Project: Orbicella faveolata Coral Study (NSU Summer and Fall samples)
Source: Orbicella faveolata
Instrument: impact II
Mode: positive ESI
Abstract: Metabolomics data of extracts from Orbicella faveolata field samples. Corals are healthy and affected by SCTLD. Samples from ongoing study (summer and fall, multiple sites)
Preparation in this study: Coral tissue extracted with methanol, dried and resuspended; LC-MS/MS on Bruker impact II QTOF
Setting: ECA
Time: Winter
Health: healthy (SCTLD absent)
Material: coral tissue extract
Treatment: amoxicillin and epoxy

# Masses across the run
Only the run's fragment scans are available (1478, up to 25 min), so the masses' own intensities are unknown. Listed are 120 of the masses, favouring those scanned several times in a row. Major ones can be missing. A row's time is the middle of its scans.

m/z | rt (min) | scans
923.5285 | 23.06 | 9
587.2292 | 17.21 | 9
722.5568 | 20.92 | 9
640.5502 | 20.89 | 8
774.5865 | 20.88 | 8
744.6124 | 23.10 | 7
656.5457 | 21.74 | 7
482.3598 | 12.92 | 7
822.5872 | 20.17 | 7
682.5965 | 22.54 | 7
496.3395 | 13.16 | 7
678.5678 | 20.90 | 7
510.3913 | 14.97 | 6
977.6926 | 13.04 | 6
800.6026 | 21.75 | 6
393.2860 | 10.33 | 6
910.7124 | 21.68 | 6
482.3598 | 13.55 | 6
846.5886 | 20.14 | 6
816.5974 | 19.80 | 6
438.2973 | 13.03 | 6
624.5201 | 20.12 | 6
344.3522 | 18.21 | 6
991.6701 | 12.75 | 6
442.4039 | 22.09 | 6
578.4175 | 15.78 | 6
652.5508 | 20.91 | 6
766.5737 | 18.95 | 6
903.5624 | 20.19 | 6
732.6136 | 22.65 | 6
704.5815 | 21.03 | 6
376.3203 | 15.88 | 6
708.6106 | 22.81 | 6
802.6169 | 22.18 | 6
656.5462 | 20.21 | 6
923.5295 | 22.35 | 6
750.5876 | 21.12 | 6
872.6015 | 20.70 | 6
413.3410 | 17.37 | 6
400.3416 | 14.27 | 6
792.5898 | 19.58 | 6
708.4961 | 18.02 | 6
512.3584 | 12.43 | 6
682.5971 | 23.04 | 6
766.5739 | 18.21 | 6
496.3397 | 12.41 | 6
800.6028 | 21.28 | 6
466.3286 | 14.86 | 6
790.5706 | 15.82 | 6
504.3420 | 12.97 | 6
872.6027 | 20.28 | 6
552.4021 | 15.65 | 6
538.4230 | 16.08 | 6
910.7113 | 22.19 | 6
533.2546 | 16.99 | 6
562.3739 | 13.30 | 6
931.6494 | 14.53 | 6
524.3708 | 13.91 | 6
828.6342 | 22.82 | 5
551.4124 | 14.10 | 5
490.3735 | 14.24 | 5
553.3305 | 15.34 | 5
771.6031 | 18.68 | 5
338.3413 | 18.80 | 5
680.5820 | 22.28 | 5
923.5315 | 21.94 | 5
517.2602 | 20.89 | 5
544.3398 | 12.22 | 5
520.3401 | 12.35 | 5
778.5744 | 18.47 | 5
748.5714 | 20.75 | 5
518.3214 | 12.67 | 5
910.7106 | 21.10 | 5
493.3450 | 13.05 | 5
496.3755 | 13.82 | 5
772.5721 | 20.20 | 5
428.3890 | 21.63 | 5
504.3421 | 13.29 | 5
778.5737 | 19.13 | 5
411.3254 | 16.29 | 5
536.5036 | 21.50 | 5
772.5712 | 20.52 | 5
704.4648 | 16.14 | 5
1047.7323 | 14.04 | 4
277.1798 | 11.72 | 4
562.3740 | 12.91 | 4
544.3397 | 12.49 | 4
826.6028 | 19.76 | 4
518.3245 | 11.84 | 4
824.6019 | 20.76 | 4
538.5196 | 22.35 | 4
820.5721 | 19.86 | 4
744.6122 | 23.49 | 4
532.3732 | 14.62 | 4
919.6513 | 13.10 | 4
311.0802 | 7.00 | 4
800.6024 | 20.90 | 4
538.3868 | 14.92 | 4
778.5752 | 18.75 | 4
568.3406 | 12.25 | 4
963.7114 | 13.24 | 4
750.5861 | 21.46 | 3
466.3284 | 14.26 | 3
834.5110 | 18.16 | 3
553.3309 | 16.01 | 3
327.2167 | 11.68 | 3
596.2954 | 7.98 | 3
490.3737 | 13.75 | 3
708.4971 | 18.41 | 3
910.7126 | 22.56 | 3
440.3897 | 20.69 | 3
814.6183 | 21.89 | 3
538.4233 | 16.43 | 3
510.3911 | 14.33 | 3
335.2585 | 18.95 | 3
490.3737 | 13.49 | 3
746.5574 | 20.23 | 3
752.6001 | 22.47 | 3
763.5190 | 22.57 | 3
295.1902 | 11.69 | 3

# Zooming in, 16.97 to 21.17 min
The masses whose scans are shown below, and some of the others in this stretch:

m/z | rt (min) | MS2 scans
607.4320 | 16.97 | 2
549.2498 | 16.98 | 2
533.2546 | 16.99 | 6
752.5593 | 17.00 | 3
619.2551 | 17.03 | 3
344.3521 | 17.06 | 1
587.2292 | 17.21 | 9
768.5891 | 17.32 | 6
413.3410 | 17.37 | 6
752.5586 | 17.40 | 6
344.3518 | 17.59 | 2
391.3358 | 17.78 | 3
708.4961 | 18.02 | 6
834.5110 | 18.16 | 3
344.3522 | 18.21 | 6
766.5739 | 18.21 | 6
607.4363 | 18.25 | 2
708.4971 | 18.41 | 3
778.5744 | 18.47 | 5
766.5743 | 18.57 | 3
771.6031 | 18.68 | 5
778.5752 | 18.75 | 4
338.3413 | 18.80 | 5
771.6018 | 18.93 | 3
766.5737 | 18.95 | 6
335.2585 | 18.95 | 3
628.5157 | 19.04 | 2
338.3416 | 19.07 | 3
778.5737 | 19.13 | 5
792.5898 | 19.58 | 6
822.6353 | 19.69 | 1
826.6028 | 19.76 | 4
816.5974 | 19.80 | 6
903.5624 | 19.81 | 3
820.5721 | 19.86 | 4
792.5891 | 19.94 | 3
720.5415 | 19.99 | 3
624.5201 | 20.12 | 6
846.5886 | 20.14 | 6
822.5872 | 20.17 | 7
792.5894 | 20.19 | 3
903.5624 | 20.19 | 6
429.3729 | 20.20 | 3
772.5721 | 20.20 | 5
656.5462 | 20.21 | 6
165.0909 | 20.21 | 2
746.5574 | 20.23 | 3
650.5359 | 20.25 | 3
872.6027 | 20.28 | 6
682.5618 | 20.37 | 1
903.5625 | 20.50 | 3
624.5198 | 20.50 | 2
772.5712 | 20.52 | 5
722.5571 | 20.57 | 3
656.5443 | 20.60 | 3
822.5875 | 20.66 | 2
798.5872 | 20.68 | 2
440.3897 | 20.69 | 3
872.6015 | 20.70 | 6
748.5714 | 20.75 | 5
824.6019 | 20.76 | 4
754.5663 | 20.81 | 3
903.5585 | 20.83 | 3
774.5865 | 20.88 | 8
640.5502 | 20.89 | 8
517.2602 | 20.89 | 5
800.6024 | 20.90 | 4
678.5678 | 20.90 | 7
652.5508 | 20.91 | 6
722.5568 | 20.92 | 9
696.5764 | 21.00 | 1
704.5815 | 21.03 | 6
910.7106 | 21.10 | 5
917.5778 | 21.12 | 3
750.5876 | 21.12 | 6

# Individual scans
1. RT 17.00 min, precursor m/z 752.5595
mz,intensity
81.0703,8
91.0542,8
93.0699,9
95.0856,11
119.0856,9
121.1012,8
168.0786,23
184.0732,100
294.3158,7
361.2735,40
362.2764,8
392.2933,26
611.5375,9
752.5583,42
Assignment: The ion is C43H79NO7P+. Likely class: Glycerophospholipids.
Peak assignments: 81.0703 C6H9+; 91.0542 C7H7+; 93.0699 C7H9+; 95.0856 C7H11+; 119.0856 C9H11+; 121.1012 C9H13+; 168.0786 C5H15NO3P+; 294.3158 C20H40N+; 361.2735 C23H37O3+; 392.2933 C20H43NO4P+; 752.5583 C43H79NO7P+ (precursor)

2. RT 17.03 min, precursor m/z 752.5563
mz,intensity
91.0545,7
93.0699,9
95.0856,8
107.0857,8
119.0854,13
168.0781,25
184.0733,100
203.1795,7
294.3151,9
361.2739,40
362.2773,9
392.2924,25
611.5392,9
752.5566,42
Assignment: The ion is C43H79NO7P+. Likely class: Glycerophospholipids.
Peak assignments: 91.0545 C7H7+; 93.0699 C7H9+; 95.0856 C7H11+; 107.0857 C8H11+; 119.0854 C9H11+; 168.0781 C5H15NO3P+; 203.1795 C15H23+; 294.3151 C20H40N+; 361.2739 C23H37O3+; 392.2924 C20H43NO4P+; 611.5392 C41H71O3+; 752.5566 C43H79NO7P+ (precursor)

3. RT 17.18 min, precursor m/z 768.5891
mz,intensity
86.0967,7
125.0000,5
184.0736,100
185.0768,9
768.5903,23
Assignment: [M+H]+ of PC O-36:4, C44H82NO7P (rule-based lipid annotation).
Peak assignments: 86.0967 C5H12N+; 125.0000 C2H6O4P+; 768.5903 C44H83NO7P+ (precursor)

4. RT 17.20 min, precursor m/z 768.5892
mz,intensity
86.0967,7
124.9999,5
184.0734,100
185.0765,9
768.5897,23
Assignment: ether phosphatidylcholine; PC O-36:4; C44H82NO7P; [M+H]+.
Peak assignments: 86.0967 C5H12N+; 124.9999 C2H6O4P+; 768.5897 C44H83NO7P+ (precursor)

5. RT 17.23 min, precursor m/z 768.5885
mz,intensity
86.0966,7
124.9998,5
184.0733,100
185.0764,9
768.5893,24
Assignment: Level 3: PC O-36:4 | C44H82NO7P | [M+H]+.
Peak assignments: 86.0966 C5H12N+; 124.9998 C2H6O4P+; 768.5893 C44H83NO7P+ (precursor)

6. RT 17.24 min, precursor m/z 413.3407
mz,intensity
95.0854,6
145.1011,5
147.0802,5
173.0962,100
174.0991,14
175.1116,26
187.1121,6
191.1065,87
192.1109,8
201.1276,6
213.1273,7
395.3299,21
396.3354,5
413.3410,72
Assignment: Ion C28H45O2+, likely [M+H]+ of C28H44O2; structure open. Likely class: Steroids and steroid derivatives.
Candidates for C28H44O2 [M+H]+, with the chance of each: CC(C)C(C)CCC(C)C1CCC2C3=C(CCC21C)C1(C)CCC(O)CC1=CC3=O (in silico) (0.20); none of these (0.80)
Peak assignments: 95.0854 C7H11+; 145.1011 C11H13+; 147.0802 C10H11O+; 173.0962 C12H13O+; 175.1116 C12H15O+; 187.1121 C13H15O+; 191.1065 C12H15O2+; 201.1276 C14H17O+; 213.1273 C15H17O+; 395.3299 C28H43O+ (H2O lost); 413.3410 C28H45O2+ (precursor)

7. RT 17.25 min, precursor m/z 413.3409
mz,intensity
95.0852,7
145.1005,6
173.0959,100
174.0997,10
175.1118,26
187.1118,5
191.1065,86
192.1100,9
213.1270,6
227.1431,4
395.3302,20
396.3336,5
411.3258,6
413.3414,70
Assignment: Ion C28H45O2+, likely [M+H]+ of C28H44O2; structure open. Likely class: Steroids and steroid derivatives.
Candidates for C28H44O2 [M+H]+, with the chance of each: CC(C)C(C)CCC(C)C1CCC2C3=C(CCC21C)C1(C)CCC(O)CC1=CC3=O (in silico) (0.20); none of these (0.80)
Peak assignments: 95.0852 C7H11+; 145.1005 C11H13+; 173.0959 C12H13O+; 175.1118 C12H15O+; 187.1118 C13H15O+; 191.1065 C12H15O2+; 213.1270 C15H17O+; 395.3302 C28H43O+ (H2O lost); 413.3414 C28H45O2+ (precursor)

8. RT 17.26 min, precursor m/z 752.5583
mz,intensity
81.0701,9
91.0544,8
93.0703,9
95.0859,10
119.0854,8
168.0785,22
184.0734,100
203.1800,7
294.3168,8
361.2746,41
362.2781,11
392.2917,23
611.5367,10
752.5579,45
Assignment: The ion is C43H79NO7P+. Likely class: Glycerophospholipids.
Peak assignments: 81.0701 C6H9+; 91.0544 C7H7+; 93.0703 C7H9+; 95.0859 C7H11+; 119.0854 C9H11+; 168.0785 C5H15NO3P+; 203.1800 C15H23+; 294.3168 C20H40N+; 361.2746 C23H37O3+; 392.2917 C20H43NO4P+; 752.5579 C43H79NO7P+ (precursor)

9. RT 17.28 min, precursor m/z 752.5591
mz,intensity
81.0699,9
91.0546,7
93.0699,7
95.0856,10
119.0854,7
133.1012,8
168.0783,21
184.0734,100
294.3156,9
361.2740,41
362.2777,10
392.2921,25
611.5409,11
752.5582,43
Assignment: The ion is C43H79NO7P+. Likely class: Glycerophospholipids.
Peak assignments: 81.0699 C6H9+; 91.0546 C7H7+; 93.0699 C7H9+; 95.0856 C7H11+; 119.0854 C9H11+; 133.1012 C10H13+; 168.0783 C5H15NO3P+; 294.3156 C20H40N+; 361.2740 C23H37O3+; 392.2921 C20H43NO4P+; 611.5409 C41H71O3+; 752.5582 C43H79NO7P+ (precursor)

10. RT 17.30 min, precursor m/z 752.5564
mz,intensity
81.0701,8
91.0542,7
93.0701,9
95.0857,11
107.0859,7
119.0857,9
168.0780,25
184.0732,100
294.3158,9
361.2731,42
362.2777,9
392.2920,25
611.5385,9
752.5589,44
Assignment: The ion is C43H79NO7P+. Likely class: Glycerophospholipids.
Peak assignments: 81.0701 C6H9+; 91.0542 C7H7+; 93.0701 C7H9+; 95.0857 C7H11+; 107.0859 C8H11+; 119.0857 C9H11+; 168.0780 C5H15NO3P+; 294.3158 C20H40N+; 361.2731 C23H37O3+; 392.2920 C20H43NO4P+; 611.5385 C41H71O3+; 752.5589 C43H79NO7P+ (precursor)

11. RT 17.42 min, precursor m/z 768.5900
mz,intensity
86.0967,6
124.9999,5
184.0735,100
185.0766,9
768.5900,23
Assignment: Lipid: PC O-36:4 (C44H82NO7P, [M+H]+).
Peak assignments: 86.0967 C5H12N+; 124.9999 C2H6O4P+; 768.5900 C44H83NO7P+ (precursor)

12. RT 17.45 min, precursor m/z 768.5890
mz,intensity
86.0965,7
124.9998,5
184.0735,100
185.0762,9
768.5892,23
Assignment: ether phosphatidylcholine; PC O-36:4; C44H82NO7P; [M+H]+. Only the total of carbons and double bonds is known.
Peak assignments: 86.0965 C5H12N+; 124.9998 C2H6O4P+; 768.5892 C44H83NO7P+ (precursor)

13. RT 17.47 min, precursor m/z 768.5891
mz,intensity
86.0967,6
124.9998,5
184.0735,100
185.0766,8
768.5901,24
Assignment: ether phosphatidylcholine; PC O-36:4; C44H82NO7P; [M+H]+.
Peak assignments: 86.0967 C5H12N+; 124.9998 C2H6O4P+; 768.5901 C44H83NO7P+ (precursor)

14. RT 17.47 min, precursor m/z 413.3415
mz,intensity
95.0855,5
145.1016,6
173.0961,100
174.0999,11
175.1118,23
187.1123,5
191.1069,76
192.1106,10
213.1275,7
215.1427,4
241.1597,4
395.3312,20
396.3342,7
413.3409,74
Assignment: Ion C28H45O2+, likely [M+H]+ of C28H44O2; structure open. Likely class: Steroids and steroid derivatives.
Candidates for C28H44O2 [M+H]+, with the chance of each: CC(C)C(C)CCC(C)C1CCC2C3=C(CCC21C)C1(C)CCC(O)CC1=CC3=O (in silico) (0.20); none of these (0.80)
Peak assignments: 95.0855 C7H11+; 145.1016 C11H13+; 173.0961 C12H13O+; 175.1118 C12H15O+; 187.1123 C13H15O+; 191.1069 C12H15O2+; 213.1275 C15H17O+; 215.1427 C15H19O+; 241.1597 C17H21O+; 395.3312 C28H43O+ (H2O lost); 413.3409 C28H45O2+ (precursor)

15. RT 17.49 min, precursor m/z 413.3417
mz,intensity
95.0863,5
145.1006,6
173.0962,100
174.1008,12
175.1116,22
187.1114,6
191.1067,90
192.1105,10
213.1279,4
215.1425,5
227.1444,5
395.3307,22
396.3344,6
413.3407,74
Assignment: Ion C28H45O2+, likely [M+H]+ of C28H44O2; structure open. Likely class: Steroids and steroid derivatives.
Candidates for C28H44O2 [M+H]+, with the chance of each: CC(C)C(C)CCC(C)C1CCC2C3=C(CCC21C)C1(C)CCC(O)CC1=CC3=O (in silico) (0.20); none of these (0.80)
Peak assignments: 95.0863 C7H11+; 145.1006 C11H13+; 173.0962 C12H13O+; 175.1116 C12H15O+; 187.1114 C13H15O+; 191.1067 C12H15O2+; 213.1279 C15H17O+; 215.1425 C15H19O+; 395.3307 C28H43O+ (H2O lost); 413.3407 C28H45O2+ (precursor)

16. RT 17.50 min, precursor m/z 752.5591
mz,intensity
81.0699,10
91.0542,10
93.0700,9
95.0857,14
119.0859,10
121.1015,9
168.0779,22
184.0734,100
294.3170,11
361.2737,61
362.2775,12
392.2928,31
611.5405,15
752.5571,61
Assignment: The ion is C43H79NO7P+. Likely class: Glycerophospholipids.
Peak assignments: 81.0699 C6H9+; 91.0542 C7H7+; 93.0700 C7H9+; 95.0857 C7H11+; 119.0859 C9H11+; 121.1015 C9H13+; 168.0779 C5H15NO3P+; 361.2737 C23H37O3+; 392.2928 C20H43NO4P+; 611.5405 C41H71O3+; 752.5571 C43H79NO7P+ (precursor)

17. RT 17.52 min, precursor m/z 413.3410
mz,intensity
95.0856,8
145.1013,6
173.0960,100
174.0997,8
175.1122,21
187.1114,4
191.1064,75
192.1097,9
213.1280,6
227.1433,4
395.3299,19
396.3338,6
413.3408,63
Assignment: Ion C28H45O2+, likely [M+H]+ of C28H44O2; structure open. Likely class: Steroids and steroid derivatives.
Candidates for C28H44O2 [M+H]+, with the chance of each: CC(C)C(C)CCC(C)C1CCC2C3=C(CCC21C)C1(C)CCC(O)CC1=CC3=O (in silico) (0.20); none of these (0.80)
Peak assignments: 95.0856 C7H11+; 145.1013 C11H13+; 173.0960 C12H13O+; 175.1122 C12H15O+; 191.1064 C12H15O2+; 213.1280 C15H17O+; 227.1433 C16H19O+; 395.3299 C28H43O+ (H2O lost); 413.3408 C28H45O2+ (precursor)

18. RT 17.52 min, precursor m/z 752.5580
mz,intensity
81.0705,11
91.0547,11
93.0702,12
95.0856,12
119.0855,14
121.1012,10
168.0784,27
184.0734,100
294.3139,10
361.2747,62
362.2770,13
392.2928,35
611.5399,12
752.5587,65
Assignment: The ion is C43H79NO7P+.
Peak assignments: 81.0705 C6H9+; 91.0547 C7H7+; 93.0702 C7H9+; 95.0856 C7H11+; 119.0855 C9H11+; 121.1012 C9H13+; 168.0784 C5H15NO3P+; 361.2747 C23H37O3+; 392.2928 C20H43NO4P+; 611.5399 C41H71O3+; 752.5587 C43H79NO7P+ (precursor)

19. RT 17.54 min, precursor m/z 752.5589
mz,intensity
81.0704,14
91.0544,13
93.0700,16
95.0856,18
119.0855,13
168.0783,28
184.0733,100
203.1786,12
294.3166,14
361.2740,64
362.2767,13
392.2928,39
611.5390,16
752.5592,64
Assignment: The ion is C43H79NO7P+. Likely class: Glycerophospholipids.
Peak assignments: 81.0704 C6H9+; 91.0544 C7H7+; 93.0700 C7H9+; 95.0856 C7H11+; 119.0855 C9H11+; 168.0783 C5H15NO3P+; 203.1786 C15H23+; 294.3166 C20H40N+; 361.2740 C23H37O3+; 392.2928 C20H43NO4P+; 611.5390 C41H71O3+; 752.5592 C43H79NO7P+ (precursor)

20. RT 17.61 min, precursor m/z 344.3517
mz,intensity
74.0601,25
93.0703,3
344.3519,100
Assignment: The ion is C21H46NO2+.
Peak assignments: 74.0601 C3H8NO+; 93.0703 C7H9+; 344.3519 C21H46NO2+ (precursor)

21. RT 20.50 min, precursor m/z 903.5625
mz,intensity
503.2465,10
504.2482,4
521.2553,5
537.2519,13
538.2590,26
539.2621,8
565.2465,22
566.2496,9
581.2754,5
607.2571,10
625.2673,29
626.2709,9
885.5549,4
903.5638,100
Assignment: Tentatively C=Cc1c(C)c2cc3nc(c4c5nc(cc6[nH]c(cc1[nH]2)c(C)c6CC)C(C)=C5C(=O)OC4(O)C(=O)OC)C(CCC(=O)OCC=C(C)CCCC(C)CCCC(C)CCCC(C)C)C3C or a related isomer (C55H74N4O7, [M+H]+). This scan alone may not settle the call.
Peak assignments: 538.2590 C34H36NO5+; 581.2754 C34H37N4O5+; 625.2673 C35H37N4O7+; 885.5549 C55H73N4O6+ (H2O lost); 903.5638 C55H75N4O7+ (precursor)

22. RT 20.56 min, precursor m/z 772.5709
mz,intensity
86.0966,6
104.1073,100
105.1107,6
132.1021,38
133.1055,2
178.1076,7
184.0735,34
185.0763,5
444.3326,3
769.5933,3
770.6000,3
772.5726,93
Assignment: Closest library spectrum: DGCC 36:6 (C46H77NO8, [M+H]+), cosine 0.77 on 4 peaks; too weak to name it. Low-mass fragments fit 132.1021 C6H14NO2+, 104.1073 C5H14NO+, 86.0966 C5H12N+. Possible markers: 104.1073 (choline).

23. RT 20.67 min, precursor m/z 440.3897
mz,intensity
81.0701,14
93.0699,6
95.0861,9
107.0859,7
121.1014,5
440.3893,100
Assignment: Best ion formula, uncertain: C30H50NO+.
Peak assignments: 81.0701 C6H9+; 93.0699 C7H9+; 95.0861 C7H11+; 107.0859 C8H11+; 121.1014 C9H13+; 440.3893 C30H50NO+ (precursor)

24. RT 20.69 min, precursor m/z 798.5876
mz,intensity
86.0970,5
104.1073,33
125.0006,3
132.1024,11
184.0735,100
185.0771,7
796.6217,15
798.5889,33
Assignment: Low-mass fragments fit 132.1024 C6H14NO2+, 104.1073 C5H14NO+. Possible markers: 104.1073 (choline).

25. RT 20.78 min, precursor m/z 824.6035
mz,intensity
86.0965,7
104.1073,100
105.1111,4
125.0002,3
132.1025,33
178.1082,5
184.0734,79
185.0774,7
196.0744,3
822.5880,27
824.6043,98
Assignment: Low-mass fragments fit 132.1025 C6H14NO2+, 104.1073 C5H14NO+, 86.0965 C5H12N+. Possible markers: 104.1073 (choline).

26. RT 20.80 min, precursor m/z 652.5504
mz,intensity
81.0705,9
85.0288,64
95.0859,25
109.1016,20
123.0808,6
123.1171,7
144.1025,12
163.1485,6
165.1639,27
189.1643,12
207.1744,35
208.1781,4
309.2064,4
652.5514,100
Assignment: Ion C39H74NO6+, likely [M]+ of C39H74NO6; structure open. This scan alone may not settle the call.
Peak assignments: 81.0705 C6H9+; 85.0288 C4H5O2+; 95.0859 C7H11+; 109.1016 C8H13+; 123.0808 C8H11O+; 123.1171 C9H15+; 144.1025 C7H14NO2+; 163.1485 C12H19+; 165.1639 C12H21+; 189.1643 C14H21+; 207.1744 C14H23O+; 309.2064 C18H29O4+; 652.5514 C39H74NO6+ (precursor)

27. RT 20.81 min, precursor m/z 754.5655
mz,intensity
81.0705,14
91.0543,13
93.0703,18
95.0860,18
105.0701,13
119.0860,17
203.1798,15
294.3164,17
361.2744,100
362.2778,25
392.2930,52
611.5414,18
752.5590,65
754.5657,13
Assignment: Best ion formula, uncertain: C43H79NO7P+. Likely class: Glycerophospholipids. The selected precursor is its M+2 isotope peak.

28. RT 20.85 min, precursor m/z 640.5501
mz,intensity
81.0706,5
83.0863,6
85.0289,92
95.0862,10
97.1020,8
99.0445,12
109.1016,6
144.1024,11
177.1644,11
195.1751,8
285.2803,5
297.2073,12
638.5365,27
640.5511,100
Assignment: Candidate ion formulas, none certain: C38H74NO6+ 0.84. If C38H74NO6+: peaks explained: 297.2073 C17H29O4+, 195.1751 C13H23O+, 177.1644 C13H21+, 109.1016 C8H13+, 99.0445 C5H7O2+, 97.1020 C7H13+, 95.0862 C7H11+, 85.0289 C4H5O2+, 83.0863 C6H11+, 81.0706 C6H9+.

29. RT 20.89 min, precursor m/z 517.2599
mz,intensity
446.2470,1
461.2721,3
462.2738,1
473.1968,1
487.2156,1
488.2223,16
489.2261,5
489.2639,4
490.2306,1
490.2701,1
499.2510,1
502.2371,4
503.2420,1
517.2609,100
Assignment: Best ion formula, uncertain: C33H33N4O2+.
Candidates for C33H32N4O2 [M+H]+, with the chance of each: C=Cc1c(C)c2cc3nc4c5c6[nH]c(cc7nc(cc1[nH]2)C(C)=C7CC)c(C)c6C(=O)C5=C(O)CCC4C3C (0.44); none of these (0.56)
Peak assignments: 446.2470 C32H32NO+ (CHN3O lost); 461.2721 C31H33N4+ (C2O2 lost); 473.1968 C30H25N4O2+ (C3H8 lost); 488.2223 C31H28N4O2+•; 489.2639 C32H33N4O+ (CO lost); 499.2510 C33H31N4O+ (H2O lost); 502.2371 C32H30N4O2+•; 517.2609 C33H33N4O2+ (precursor)

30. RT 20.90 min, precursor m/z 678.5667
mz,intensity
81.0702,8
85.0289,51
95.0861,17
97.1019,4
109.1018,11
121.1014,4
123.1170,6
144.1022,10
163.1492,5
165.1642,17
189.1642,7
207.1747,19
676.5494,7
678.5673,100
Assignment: Candidate ion formulas, none certain: C41H76NO6+ 0.85. If C41H76NO6+: fragments: 207.1747 C14H23O+, 189.1642 C14H21+, 165.1642 C12H21+, 123.1170 C9H15+, 121.1014 C9H13+, 109.1018 C8H13+, 97.1019 C7H13+, 95.0861 C7H11+, 85.0289 C4H5O2+, 81.0702 C6H9+.

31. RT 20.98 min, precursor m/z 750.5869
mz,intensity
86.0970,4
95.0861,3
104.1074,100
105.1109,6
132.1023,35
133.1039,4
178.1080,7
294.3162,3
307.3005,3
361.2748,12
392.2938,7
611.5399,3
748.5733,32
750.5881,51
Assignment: Ion C44H80NO8+, likely [M+H]+ of C44H79NO8; structure open. Likely class: Glycerolipids.
Peak assignments: 86.0970 C5H12N+; 104.1074 C5H14NO+; 132.1023 C6H14NO2+; 178.1080 C7H16NO4+; 361.2748 C23H37O3+; 392.2938 C27H38NO+; 750.5881 C44H80NO8+ (precursor)

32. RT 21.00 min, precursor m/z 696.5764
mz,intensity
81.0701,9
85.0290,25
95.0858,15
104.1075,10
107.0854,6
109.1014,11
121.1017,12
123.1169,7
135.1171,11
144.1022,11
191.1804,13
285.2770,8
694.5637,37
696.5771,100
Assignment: Best ion formula, uncertain: C41H78NO7+.
Peak assignments: 81.0701 C6H9+; 85.0290 C4H5O2+; 95.0858 C7H11+; 107.0854 C8H11+; 109.1014 C8H13+; 121.1017 C9H13+; 123.1169 C9H15+; 135.1171 C10H15+; 191.1804 C14H23+; 696.5771 C41H78NO7+ (precursor)

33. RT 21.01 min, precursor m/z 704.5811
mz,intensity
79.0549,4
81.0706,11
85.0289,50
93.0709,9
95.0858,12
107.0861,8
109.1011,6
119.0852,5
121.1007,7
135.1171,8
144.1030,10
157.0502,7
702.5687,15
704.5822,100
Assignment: Low-mass fragments fit 135.1171 C10H15+, 121.1007 C9H13+, 119.0852 C9H11+, 109.1011 C8H13+, 107.0861 C8H11+, 95.0858 C7H11+, 85.0289 C4H5O2+, 81.0706 C6H9+.

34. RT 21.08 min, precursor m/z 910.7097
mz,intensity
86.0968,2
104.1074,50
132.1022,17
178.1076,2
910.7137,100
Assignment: Best ion formula, uncertain: C56H96NO8+.
Peak assignments: 86.0968 C5H12N+; 104.1074 C5H14NO+; 132.1022 C6H14NO2+; 178.1076 C7H16NO4+; 910.7137 C56H96NO8+ (precursor)

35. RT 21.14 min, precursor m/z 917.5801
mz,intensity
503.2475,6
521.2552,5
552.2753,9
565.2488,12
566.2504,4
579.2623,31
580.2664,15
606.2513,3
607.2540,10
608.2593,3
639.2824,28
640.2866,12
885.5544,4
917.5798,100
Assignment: Best ion formula, uncertain: C56H77N4O7+.
Candidates for C56H76N4O7 [M+H]+, with the chance of each: C=Cc1c(C)c2cc3nc(c4c5nc(cc6[nH]c(cc1[nH]2)c(C)c6CC)C(C)=C5C(=O)OC4(OC)C(=O)OC)C(CCC(=O)OCC=C(C)CCCC(C)CCCC(C)CCCC(C)C)C3C (0.50); none of these (0.50)
Peak assignments: 503.2475 C37H31N2+; 552.2753 C35H38NO5+; 606.2513 C37H36NO7+; 607.2540 C35H35N4O6+; 639.2824 C36H39N4O7+; 885.5544 C55H73N4O6+ (CH4O lost); 917.5798 C56H77N4O7+ (precursor)

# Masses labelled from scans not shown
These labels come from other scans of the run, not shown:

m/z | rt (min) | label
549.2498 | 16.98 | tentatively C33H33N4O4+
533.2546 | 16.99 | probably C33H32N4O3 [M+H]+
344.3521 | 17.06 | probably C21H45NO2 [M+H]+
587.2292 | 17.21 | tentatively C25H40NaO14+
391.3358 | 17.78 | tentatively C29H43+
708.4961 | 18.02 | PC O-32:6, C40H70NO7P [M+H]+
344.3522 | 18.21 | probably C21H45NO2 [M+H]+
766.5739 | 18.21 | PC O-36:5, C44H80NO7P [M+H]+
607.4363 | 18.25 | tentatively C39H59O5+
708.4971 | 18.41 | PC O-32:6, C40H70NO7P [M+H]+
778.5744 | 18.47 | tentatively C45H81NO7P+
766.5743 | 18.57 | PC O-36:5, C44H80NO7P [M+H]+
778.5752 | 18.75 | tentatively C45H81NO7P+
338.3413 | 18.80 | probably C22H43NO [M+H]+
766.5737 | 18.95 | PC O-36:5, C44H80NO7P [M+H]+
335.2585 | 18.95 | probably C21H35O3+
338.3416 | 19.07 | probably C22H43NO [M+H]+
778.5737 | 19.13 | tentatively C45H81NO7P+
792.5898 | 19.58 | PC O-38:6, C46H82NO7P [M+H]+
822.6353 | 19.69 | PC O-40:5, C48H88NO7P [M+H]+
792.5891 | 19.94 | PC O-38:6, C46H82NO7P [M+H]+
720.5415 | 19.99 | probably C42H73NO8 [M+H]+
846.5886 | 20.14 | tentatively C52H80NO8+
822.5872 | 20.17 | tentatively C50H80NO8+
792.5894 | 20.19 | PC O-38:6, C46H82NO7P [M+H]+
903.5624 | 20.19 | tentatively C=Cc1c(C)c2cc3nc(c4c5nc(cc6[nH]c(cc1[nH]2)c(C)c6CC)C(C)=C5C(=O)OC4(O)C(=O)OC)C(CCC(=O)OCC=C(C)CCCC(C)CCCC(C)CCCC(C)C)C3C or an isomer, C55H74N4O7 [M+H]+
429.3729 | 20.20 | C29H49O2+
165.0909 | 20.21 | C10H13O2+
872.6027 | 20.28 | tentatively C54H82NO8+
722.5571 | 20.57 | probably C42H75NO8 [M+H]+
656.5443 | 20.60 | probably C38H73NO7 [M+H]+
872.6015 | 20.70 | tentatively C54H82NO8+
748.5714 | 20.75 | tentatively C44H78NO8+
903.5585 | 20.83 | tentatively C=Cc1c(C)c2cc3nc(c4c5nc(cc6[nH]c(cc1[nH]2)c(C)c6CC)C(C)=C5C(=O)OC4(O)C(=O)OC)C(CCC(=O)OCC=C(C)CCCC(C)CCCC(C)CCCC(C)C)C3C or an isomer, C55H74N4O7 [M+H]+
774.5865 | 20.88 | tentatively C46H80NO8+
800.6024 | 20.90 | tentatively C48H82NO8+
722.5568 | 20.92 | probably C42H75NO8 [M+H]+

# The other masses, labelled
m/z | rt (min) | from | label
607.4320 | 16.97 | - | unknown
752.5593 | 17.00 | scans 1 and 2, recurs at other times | C43H79NO7P+ (perhaps background, or a peak's tail)
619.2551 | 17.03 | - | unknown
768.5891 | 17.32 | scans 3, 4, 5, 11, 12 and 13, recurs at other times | PC O-36:4, C44H82NO7P [M+H]+ (perhaps background, or a peak's tail)
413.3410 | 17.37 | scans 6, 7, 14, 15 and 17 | probably C28H44O2 [M+H]+
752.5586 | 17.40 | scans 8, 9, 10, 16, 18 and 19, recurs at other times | C43H79NO7P+ (perhaps background, or a peak's tail)
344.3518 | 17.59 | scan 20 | C21H46NO2+
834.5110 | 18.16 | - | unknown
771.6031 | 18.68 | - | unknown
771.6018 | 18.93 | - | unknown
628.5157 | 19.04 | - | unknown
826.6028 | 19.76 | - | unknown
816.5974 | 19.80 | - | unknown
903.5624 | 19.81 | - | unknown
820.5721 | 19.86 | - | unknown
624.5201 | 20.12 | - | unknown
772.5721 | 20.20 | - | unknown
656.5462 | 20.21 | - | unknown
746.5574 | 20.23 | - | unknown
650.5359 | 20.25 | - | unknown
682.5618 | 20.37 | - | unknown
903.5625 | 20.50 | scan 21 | tentatively C=Cc1c(C)c2cc3nc(c4c5nc(cc6[nH]c(cc1[nH]2)c(C)c6CC)C(C)=C5C(=O)OC4(O)C(=O)OC)C(CCC(=O)OCC=C(C)CCCC(C)CCCC(C)CCCC(C)C)C3C or an isomer, C55H74N4O7 [M+H]+
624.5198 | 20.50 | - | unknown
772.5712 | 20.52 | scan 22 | unknown
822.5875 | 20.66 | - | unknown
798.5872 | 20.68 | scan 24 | unknown
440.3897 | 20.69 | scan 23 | tentatively C30H50NO+
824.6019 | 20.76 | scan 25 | unknown
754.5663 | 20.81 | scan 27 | perhaps an isotope peak of C43H79NO7P+
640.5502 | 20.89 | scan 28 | unknown
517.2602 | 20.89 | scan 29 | tentatively C33H33N4O2+
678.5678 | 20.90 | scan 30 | unknown
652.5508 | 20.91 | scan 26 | probably C39H74NO6 [M]+
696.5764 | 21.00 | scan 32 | tentatively C41H78NO7+
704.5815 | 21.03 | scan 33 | unknown
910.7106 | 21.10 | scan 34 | tentatively C56H96NO8+
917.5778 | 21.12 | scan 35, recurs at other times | tentatively C56H77N4O7+ (perhaps background, or a peak's tail)
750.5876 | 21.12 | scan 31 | probably C44H79NO8 [M+H]+